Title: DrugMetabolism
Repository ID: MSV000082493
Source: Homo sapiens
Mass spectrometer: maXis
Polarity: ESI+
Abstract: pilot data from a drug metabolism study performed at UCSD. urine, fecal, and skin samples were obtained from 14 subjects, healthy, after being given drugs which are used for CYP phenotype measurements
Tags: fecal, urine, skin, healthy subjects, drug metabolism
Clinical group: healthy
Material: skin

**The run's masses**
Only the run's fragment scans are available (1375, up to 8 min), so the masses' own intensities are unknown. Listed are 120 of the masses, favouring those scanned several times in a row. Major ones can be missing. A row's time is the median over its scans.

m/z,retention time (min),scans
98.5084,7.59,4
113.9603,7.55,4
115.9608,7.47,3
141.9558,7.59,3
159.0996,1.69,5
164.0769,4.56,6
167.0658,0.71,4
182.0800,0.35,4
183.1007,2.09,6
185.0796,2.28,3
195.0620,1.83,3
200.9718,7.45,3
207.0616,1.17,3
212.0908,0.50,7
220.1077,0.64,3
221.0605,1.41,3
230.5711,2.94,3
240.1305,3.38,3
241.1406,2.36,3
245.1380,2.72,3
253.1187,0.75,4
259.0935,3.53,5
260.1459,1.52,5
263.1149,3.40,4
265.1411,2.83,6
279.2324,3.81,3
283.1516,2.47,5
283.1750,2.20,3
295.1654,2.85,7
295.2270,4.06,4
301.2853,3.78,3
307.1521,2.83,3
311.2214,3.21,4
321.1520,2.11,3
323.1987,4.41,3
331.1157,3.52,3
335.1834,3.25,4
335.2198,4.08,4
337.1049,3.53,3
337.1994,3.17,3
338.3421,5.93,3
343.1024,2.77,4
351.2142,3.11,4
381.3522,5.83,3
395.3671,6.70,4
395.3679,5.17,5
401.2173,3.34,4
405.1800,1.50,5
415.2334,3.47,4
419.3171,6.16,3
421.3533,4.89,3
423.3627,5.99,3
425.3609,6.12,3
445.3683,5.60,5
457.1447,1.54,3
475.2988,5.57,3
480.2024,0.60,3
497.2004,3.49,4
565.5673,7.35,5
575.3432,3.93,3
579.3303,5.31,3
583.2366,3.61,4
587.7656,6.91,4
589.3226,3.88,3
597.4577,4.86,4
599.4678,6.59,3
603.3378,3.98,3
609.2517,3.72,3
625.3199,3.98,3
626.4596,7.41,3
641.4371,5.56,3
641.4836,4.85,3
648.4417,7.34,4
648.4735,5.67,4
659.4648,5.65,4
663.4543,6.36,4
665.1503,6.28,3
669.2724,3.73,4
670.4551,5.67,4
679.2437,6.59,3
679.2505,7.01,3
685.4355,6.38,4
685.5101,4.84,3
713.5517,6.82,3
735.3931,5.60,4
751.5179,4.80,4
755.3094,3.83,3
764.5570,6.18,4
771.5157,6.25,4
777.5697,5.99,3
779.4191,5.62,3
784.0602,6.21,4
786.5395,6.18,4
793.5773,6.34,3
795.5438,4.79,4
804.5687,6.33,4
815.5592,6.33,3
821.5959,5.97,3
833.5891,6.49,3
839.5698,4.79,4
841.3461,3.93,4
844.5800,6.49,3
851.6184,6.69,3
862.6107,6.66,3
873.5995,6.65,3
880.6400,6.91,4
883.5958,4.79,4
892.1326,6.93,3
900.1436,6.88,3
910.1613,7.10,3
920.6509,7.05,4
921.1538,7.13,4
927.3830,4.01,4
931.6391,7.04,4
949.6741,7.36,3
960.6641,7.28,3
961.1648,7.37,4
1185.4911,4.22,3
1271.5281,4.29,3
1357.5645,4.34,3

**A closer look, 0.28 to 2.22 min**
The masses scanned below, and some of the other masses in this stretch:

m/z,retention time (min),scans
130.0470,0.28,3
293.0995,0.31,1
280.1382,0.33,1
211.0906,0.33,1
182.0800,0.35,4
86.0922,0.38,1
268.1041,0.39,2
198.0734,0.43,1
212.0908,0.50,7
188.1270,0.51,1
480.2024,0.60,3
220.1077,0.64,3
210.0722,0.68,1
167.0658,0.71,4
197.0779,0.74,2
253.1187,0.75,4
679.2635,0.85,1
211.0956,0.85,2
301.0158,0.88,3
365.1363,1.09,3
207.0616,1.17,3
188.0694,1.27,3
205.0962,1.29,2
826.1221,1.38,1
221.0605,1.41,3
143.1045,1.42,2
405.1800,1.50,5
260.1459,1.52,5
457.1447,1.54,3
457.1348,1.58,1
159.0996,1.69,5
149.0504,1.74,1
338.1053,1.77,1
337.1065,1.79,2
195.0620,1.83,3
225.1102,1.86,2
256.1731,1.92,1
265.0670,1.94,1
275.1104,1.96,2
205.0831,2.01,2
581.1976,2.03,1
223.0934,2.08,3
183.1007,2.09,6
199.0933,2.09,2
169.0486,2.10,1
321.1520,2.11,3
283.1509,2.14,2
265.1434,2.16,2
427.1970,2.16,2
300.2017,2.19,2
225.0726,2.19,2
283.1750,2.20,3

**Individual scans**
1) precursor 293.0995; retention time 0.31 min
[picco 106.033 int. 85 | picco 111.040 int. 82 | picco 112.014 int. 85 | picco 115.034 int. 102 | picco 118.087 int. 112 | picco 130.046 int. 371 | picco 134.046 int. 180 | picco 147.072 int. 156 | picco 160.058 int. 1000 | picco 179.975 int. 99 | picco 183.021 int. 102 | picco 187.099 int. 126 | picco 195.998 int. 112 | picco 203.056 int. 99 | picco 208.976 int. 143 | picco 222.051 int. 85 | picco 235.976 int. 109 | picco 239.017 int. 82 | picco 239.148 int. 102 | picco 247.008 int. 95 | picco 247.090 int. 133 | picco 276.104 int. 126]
Tentatively EDTA, O=C(O)CN(CCN(CC(=O)O)CC(=O)O)CC(=O)O (C10H16N2O8, [M+H]+). A better scan would help confirm this.
Annotated peaks:
  247.090 C9H15N2O6+ (CH2O2 lost)
  179.975 C3H2NO8+ (C7H15N lost)
  160.058 C6H10NO4+ (C4H7NO4 lost)
  134.046 C4H8NO4+ (C6H9NO4 lost)
  118.087 C5H12NO2+ (C5H5NO6 lost)
Ranked candidates for C10H16N2O8 [M+H]+:
  EDTA, O=C(O)CN(CCN(CC(=O)O)CC(=O)O)CC(=O)O: 54%
  O=COCN(CCN(CC(=O)O)CC(=O)O)COC=O: 3%
  none of these: 43%

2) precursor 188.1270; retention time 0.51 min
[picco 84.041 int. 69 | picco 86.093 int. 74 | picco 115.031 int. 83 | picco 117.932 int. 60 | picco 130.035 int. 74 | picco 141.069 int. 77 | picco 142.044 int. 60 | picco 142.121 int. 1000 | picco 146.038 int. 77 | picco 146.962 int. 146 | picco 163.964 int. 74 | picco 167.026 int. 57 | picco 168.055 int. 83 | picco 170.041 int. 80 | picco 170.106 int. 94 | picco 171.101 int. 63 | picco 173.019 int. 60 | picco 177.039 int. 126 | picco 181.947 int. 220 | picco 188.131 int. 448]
Likely formula C9H17NO3 ([M+H]+, ion C9H18NO3+).
Annotated peaks:
  171.101 C9H15O3+ (NH3 lost)
  142.121 C8H16NO+ (CH2O2 lost)

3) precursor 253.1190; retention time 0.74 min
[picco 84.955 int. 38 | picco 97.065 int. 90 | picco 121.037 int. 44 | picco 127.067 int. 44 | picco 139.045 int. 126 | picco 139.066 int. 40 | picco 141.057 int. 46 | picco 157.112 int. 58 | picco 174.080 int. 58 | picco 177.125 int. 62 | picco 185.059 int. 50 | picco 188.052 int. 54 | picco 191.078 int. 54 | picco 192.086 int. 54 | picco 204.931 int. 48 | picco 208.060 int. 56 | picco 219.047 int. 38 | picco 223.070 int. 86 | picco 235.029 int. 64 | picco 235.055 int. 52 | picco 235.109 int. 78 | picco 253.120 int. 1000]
Best ion formula, uncertain: C12H17N2O4+. A better scan would help confirm this.

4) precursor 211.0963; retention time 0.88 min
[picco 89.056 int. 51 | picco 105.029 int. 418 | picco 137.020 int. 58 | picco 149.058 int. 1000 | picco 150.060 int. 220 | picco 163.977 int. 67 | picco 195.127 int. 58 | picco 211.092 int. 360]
Tentatively 2-(2-Hydroxyethoxy)ethyl benzoate, O=C(OCCOCCO)c1ccccc1 (C11H14O4, [M+H]+). Class: Benzene and substituted derivatives. A better scan would help confirm this.
Annotated peaks:
  149.058 C9H9O2+ (C2H6O2 lost)
Ranked candidates for C11H14O4 [M+H]+:
  2-(2-Hydroxyethoxy)ethyl benzoate, O=C(OCCOCCO)c1ccccc1: 58%
  none of these: 42%

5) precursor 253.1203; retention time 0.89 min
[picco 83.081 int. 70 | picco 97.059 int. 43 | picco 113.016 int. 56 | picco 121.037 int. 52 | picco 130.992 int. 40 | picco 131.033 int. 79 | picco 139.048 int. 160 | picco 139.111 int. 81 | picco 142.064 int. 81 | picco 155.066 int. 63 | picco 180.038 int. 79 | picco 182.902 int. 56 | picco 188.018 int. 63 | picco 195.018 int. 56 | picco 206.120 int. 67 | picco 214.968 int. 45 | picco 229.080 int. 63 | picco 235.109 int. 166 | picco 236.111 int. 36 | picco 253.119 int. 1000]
Best ion formula, uncertain: C12H17N2O4+. A better scan would help confirm this.

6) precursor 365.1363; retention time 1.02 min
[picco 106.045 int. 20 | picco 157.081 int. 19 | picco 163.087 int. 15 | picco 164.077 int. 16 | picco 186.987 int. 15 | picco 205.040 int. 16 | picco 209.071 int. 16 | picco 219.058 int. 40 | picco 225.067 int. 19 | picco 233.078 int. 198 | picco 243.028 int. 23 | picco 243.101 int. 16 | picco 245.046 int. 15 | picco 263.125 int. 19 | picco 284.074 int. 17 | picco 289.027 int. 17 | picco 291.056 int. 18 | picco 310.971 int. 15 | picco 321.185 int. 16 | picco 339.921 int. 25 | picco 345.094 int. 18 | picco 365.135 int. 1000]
Tentatively Di(propylene glycol) dibenzoate, CC(COCC(C)OC(=O)c1ccccc1)OC(=O)c1ccccc1 (C20H22O5, [M+Na]+). Another ion of the same compound would help confirm this.
Annotated peaks:
  365.135 C20H22NaO5+ precursor
  245.046 C13H9O5+ (C7H13Na lost)
  157.081 C6H14NaO3+

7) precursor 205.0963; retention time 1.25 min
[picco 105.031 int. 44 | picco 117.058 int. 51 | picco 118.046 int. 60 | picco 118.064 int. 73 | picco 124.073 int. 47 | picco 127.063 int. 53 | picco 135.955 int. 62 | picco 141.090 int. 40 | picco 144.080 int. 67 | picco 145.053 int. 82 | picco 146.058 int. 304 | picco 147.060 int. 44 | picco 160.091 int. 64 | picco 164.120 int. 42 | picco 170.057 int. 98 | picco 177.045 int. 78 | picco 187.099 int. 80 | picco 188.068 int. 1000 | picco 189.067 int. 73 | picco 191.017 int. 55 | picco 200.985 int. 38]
Likely formula C11H12N2O2 ([M+H]+, ion C11H13N2O2+).
Annotated peaks:
  188.068 C11H10NO2+ (NH3 lost)
  146.058 C9H8NO+ (C2H5NO lost)
  144.080 C10H10N+ (CH3NO2 lost)
  118.064 C8H8N+ (C3H5NO2 lost)
  105.031 C7H5O+ (C4H8N2O lost)
Ranked candidates for C11H12N2O2 [M+H]+:
  2-(1H-indol-3-ylmethylamino)acetic acid, O=C(O)CNCc1c[nH]c2ccccc12: 13%
  Tryptophan, NC(Cc1c[nH]c2ccccc12)C(=O)O: 8%
  none of these: 79%

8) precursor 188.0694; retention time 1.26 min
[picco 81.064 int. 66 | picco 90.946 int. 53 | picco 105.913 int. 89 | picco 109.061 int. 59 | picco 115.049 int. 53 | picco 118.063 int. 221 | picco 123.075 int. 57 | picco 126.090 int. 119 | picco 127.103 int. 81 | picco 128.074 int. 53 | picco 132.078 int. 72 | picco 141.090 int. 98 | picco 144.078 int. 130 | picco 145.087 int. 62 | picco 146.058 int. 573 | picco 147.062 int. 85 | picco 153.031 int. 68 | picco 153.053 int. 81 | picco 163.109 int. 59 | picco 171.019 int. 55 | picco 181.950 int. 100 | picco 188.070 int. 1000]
Elutes with scan 7, and together they fit one molecule, C11H12N2O2, as [M+H]+ there and [M+H-NH3]+ here. The ion is then C11H10NO2+.

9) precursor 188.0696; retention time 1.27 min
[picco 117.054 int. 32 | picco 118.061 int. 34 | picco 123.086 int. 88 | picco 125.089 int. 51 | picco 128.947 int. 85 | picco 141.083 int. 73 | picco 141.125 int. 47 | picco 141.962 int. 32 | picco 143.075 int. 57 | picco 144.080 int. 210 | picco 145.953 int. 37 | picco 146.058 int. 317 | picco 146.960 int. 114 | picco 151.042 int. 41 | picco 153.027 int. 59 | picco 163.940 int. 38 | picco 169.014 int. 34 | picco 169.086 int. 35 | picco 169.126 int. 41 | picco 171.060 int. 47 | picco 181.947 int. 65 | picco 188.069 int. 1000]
Comes out with scan 7, and the two masses fit one molecule, C11H12N2O2, as [M+H]+ there and [M+H-NH3]+ here. The ion is then C11H10NO2+.

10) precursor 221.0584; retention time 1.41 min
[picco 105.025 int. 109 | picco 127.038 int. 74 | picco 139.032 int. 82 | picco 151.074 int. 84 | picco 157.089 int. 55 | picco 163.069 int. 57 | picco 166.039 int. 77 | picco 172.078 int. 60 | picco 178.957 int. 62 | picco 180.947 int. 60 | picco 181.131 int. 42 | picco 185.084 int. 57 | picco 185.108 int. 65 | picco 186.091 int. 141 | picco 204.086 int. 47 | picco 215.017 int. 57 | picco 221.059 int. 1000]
The ion is C10H10ClN4+. A better scan would help confirm this.

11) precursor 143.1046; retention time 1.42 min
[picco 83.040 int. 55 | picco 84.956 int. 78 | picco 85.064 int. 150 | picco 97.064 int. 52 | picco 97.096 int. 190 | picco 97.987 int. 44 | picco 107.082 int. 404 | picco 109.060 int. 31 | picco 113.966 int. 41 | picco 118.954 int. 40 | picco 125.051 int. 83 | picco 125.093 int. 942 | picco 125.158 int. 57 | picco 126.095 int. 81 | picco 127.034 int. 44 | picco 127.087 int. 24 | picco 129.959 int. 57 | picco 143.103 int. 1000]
Best ion formula, uncertain: C6H16NaO2+. Another ion of the same compound would help confirm this.
Annotated peaks:
  143.103 C6H16NaO2+ precursor
  125.093 C6H14NaO+ (H2O lost)

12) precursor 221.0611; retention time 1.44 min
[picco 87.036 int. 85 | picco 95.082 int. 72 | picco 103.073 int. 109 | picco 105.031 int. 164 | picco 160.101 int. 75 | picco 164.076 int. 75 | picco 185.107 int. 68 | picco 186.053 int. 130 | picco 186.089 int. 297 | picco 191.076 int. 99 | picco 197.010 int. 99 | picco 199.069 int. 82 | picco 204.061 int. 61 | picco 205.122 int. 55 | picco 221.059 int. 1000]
The ion is C10H10ClN4+. A better scan would help confirm this.

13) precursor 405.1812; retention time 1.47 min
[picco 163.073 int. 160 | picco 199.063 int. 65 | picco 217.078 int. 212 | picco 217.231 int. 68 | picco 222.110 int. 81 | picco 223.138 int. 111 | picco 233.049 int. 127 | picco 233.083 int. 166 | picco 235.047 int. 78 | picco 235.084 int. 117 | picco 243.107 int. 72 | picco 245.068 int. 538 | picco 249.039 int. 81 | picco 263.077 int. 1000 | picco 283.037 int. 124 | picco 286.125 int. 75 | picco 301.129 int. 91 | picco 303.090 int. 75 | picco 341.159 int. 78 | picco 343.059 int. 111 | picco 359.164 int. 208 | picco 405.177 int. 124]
Best ion formula, uncertain: C24H25N2O4+. A better scan would help confirm this.

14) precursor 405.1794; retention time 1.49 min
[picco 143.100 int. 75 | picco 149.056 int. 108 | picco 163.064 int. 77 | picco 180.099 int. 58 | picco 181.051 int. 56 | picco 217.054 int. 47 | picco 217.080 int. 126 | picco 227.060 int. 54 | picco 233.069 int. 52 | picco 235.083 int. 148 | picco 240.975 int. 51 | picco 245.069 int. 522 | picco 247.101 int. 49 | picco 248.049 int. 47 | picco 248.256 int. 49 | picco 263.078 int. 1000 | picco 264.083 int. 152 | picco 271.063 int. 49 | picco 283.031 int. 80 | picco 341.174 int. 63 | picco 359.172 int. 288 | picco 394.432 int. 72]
Best ion formula, uncertain: C24H25N2O4+. A better scan would help confirm this.
Annotated peaks:
  359.172 C23H23N2O2+ (CH2O2 lost)
  263.078 C16H11N2O2+ (C8H14O2 lost)
  245.069 C16H9N2O+ (C8H16O3 lost)
  233.069 C15H9N2O+ (C9H16O3 lost)
  180.099 C10H14NO2+
  149.056 C4H9N2O4+

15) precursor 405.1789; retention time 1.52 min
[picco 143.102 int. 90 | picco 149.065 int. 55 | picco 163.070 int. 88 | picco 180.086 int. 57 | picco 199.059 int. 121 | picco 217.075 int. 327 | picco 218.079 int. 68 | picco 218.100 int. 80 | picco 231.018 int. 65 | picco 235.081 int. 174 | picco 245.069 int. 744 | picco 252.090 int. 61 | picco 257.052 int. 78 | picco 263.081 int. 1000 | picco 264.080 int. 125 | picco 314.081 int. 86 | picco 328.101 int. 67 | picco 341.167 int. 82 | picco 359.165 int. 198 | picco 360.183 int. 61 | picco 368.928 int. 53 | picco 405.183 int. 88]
Best ion formula, uncertain: C24H25N2O4+. A better scan would help confirm this.
Annotated peaks:
  405.183 C24H25N2O4+ precursor
  263.081 C16H11N2O2+ (C8H14O2 lost)
  257.052 C13H9N2O4+ (C11H16 lost)
  245.069 C16H9N2O+ (C8H16O3 lost)
  217.075 C15H9N2+ (C9H16O4 lost)
  163.070 C5H11N2O4+

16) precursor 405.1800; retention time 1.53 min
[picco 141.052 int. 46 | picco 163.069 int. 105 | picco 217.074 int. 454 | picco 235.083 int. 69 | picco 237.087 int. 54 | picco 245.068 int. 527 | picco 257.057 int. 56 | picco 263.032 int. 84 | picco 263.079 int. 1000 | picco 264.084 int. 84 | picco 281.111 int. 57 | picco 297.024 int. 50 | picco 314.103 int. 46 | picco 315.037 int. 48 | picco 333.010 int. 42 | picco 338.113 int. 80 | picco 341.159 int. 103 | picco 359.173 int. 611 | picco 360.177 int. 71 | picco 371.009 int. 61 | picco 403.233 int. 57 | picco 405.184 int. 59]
Best ion formula, uncertain: C24H25N2O4+. A better scan would help confirm this.
Annotated peaks:
  359.173 C23H23N2O2+ (CH2O2 lost)
  338.113 C23H16NO2+
  263.079 C16H11N2O2+ (C8H14O2 lost)
  237.087 C11H13N2O4+ (C13H12 lost)
  217.074 C15H9N2+ (C9H16O4 lost)
  163.069 C5H11N2O4+

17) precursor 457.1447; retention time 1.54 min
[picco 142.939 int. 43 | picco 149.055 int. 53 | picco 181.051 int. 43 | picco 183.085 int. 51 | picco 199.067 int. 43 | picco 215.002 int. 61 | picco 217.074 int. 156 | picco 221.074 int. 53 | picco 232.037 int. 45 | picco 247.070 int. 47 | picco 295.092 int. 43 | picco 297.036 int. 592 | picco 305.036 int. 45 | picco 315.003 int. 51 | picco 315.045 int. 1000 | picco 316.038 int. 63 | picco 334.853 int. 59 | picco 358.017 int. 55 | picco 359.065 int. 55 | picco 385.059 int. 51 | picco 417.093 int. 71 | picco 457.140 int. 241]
Tentative formulas, best first: C19H25N2O11+ 0.16. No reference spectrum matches.

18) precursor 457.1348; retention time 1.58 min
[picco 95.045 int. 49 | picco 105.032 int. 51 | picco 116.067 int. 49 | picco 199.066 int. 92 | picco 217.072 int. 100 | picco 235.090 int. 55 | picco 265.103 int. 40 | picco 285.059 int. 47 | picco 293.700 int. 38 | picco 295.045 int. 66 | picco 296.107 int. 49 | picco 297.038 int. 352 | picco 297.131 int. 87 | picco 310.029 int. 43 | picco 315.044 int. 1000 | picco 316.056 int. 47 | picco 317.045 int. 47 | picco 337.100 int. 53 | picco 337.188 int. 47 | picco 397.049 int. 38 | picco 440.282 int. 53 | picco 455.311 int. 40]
Tentative formulas, best first: C21H21N4O8+ 0.10. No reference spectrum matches.

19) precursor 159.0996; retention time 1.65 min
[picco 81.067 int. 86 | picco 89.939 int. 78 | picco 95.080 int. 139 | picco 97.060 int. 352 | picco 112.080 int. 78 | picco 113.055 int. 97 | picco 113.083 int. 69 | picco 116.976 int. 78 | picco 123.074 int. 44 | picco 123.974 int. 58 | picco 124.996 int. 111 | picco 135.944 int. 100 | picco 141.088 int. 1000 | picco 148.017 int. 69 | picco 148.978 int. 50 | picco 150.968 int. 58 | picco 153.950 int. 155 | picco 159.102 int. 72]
The ion is C8H15O3+. A better scan would help confirm this.

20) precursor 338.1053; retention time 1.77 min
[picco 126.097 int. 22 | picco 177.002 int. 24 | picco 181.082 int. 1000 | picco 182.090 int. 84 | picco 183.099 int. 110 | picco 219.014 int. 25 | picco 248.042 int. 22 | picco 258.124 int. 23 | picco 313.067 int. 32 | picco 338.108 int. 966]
Tentative formulas, best first: C10H21NNaO10+ 0.18. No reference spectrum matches.

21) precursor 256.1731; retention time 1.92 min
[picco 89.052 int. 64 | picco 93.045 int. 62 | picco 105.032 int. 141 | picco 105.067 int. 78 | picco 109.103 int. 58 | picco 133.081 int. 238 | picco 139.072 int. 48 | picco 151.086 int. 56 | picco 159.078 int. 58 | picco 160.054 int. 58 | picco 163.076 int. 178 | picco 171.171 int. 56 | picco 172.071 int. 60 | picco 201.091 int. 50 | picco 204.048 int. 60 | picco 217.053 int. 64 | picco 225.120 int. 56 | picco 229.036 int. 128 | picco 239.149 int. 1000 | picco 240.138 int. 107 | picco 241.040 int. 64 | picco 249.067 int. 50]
Likely pentaethylene glycol, OCCOCCOCCOCCOCCO (C10H22O6, [M+NH4]+). A better scan would help confirm this.
Annotated peaks:
  239.149 C10H23O6+ (NH3 lost)
  105.032 C7H5O+
Ranked candidates for C10H22O6 [M+NH4]+:
  pentaethylene glycol, OCCOCCOCCOCCOCCO: 72%
  none of these: 28%

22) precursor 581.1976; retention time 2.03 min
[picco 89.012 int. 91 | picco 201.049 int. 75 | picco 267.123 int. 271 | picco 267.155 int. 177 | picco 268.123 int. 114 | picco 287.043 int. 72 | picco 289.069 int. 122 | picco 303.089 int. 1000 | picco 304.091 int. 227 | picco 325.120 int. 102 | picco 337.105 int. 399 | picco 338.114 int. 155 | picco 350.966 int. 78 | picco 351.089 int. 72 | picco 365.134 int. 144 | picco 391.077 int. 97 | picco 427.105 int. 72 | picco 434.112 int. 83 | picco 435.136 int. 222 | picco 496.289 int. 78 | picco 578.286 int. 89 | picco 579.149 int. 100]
Precursor loses C6H10O4 to 435.136. Tentative formulas, best first: C26H33N2O13+ 0.09. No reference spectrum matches.

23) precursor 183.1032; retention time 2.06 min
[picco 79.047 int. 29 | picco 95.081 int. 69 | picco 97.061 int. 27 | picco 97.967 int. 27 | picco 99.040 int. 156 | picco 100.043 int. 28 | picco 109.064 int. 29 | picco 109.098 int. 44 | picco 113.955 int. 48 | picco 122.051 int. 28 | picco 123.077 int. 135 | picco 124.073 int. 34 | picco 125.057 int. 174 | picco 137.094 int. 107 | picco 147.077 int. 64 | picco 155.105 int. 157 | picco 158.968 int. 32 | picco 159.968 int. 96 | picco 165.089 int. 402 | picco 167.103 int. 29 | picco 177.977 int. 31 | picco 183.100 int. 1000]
The ion is C10H15O3+. A better scan would help confirm this.

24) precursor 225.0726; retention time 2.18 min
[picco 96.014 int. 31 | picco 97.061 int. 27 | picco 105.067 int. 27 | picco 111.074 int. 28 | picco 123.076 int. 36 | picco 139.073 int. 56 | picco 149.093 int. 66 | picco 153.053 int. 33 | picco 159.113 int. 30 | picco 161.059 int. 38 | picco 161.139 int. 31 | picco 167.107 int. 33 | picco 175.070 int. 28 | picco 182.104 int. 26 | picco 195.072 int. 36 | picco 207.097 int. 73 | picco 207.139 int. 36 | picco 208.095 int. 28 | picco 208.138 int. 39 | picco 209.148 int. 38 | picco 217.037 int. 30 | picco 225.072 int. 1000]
Precursor loses C3H2O3 to 139.073. No formula scored well. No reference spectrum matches.

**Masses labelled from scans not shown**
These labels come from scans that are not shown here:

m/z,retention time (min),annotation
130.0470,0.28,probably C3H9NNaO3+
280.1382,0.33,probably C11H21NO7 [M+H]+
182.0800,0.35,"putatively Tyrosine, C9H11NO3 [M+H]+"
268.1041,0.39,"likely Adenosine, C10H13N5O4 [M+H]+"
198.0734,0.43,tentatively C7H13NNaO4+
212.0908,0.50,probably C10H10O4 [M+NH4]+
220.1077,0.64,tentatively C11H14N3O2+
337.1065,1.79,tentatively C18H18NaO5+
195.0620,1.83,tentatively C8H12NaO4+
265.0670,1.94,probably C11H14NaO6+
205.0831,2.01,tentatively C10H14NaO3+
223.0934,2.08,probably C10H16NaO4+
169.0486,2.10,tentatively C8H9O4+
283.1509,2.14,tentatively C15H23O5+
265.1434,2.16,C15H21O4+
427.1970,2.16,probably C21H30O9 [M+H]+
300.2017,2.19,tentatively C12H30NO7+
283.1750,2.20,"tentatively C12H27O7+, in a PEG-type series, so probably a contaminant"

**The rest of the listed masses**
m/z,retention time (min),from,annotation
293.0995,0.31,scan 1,"tentatively EDTA, C10H16N2O8 [M+H]+, usually a lab contaminant"
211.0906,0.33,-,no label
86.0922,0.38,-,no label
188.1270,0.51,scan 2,probably C9H17NO3 [M+H]+
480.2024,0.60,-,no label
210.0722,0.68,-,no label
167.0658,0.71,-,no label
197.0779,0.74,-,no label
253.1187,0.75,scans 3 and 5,tentatively C12H17N2O4+
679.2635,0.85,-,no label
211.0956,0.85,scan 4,"tentatively 2-(2-Hydroxyethoxy)ethyl benzoate, C11H14O4 [M+H]+, usually a lab contaminant"
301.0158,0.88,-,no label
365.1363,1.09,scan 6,"tentatively Di(propylene glycol) dibenzoate, C20H22O5 [M+Na]+, usually a lab contaminant"
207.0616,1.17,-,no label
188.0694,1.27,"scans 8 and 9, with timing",probably [M+H-NH3]+ of the molecule that gives 205.0962 (C11H12N2O2)
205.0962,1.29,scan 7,probably C11H12N2O2 [M+H]+
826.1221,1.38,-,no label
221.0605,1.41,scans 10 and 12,probably C10H10ClN4+
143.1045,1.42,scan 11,tentatively C6H16NaO2+
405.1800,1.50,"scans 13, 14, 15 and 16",tentatively C24H25N2O4+
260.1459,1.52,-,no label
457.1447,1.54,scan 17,no label
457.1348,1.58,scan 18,no label
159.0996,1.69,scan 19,probably C8H15O3+
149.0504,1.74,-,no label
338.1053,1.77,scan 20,no label
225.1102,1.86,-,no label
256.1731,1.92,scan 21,"likely pentaethylene glycol, C10H22O6 [M+NH4]+, usually a lab contaminant"
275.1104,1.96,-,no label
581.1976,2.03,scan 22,no label
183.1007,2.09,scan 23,probably C10H15O3+
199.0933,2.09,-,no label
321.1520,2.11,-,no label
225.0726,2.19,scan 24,no label

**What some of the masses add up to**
- At 1.29 min, 2 masses probably come from one molecule, C11H12N2O2: 205.0962 [M+H]+ and 188.0694 [M+H-NH3]+.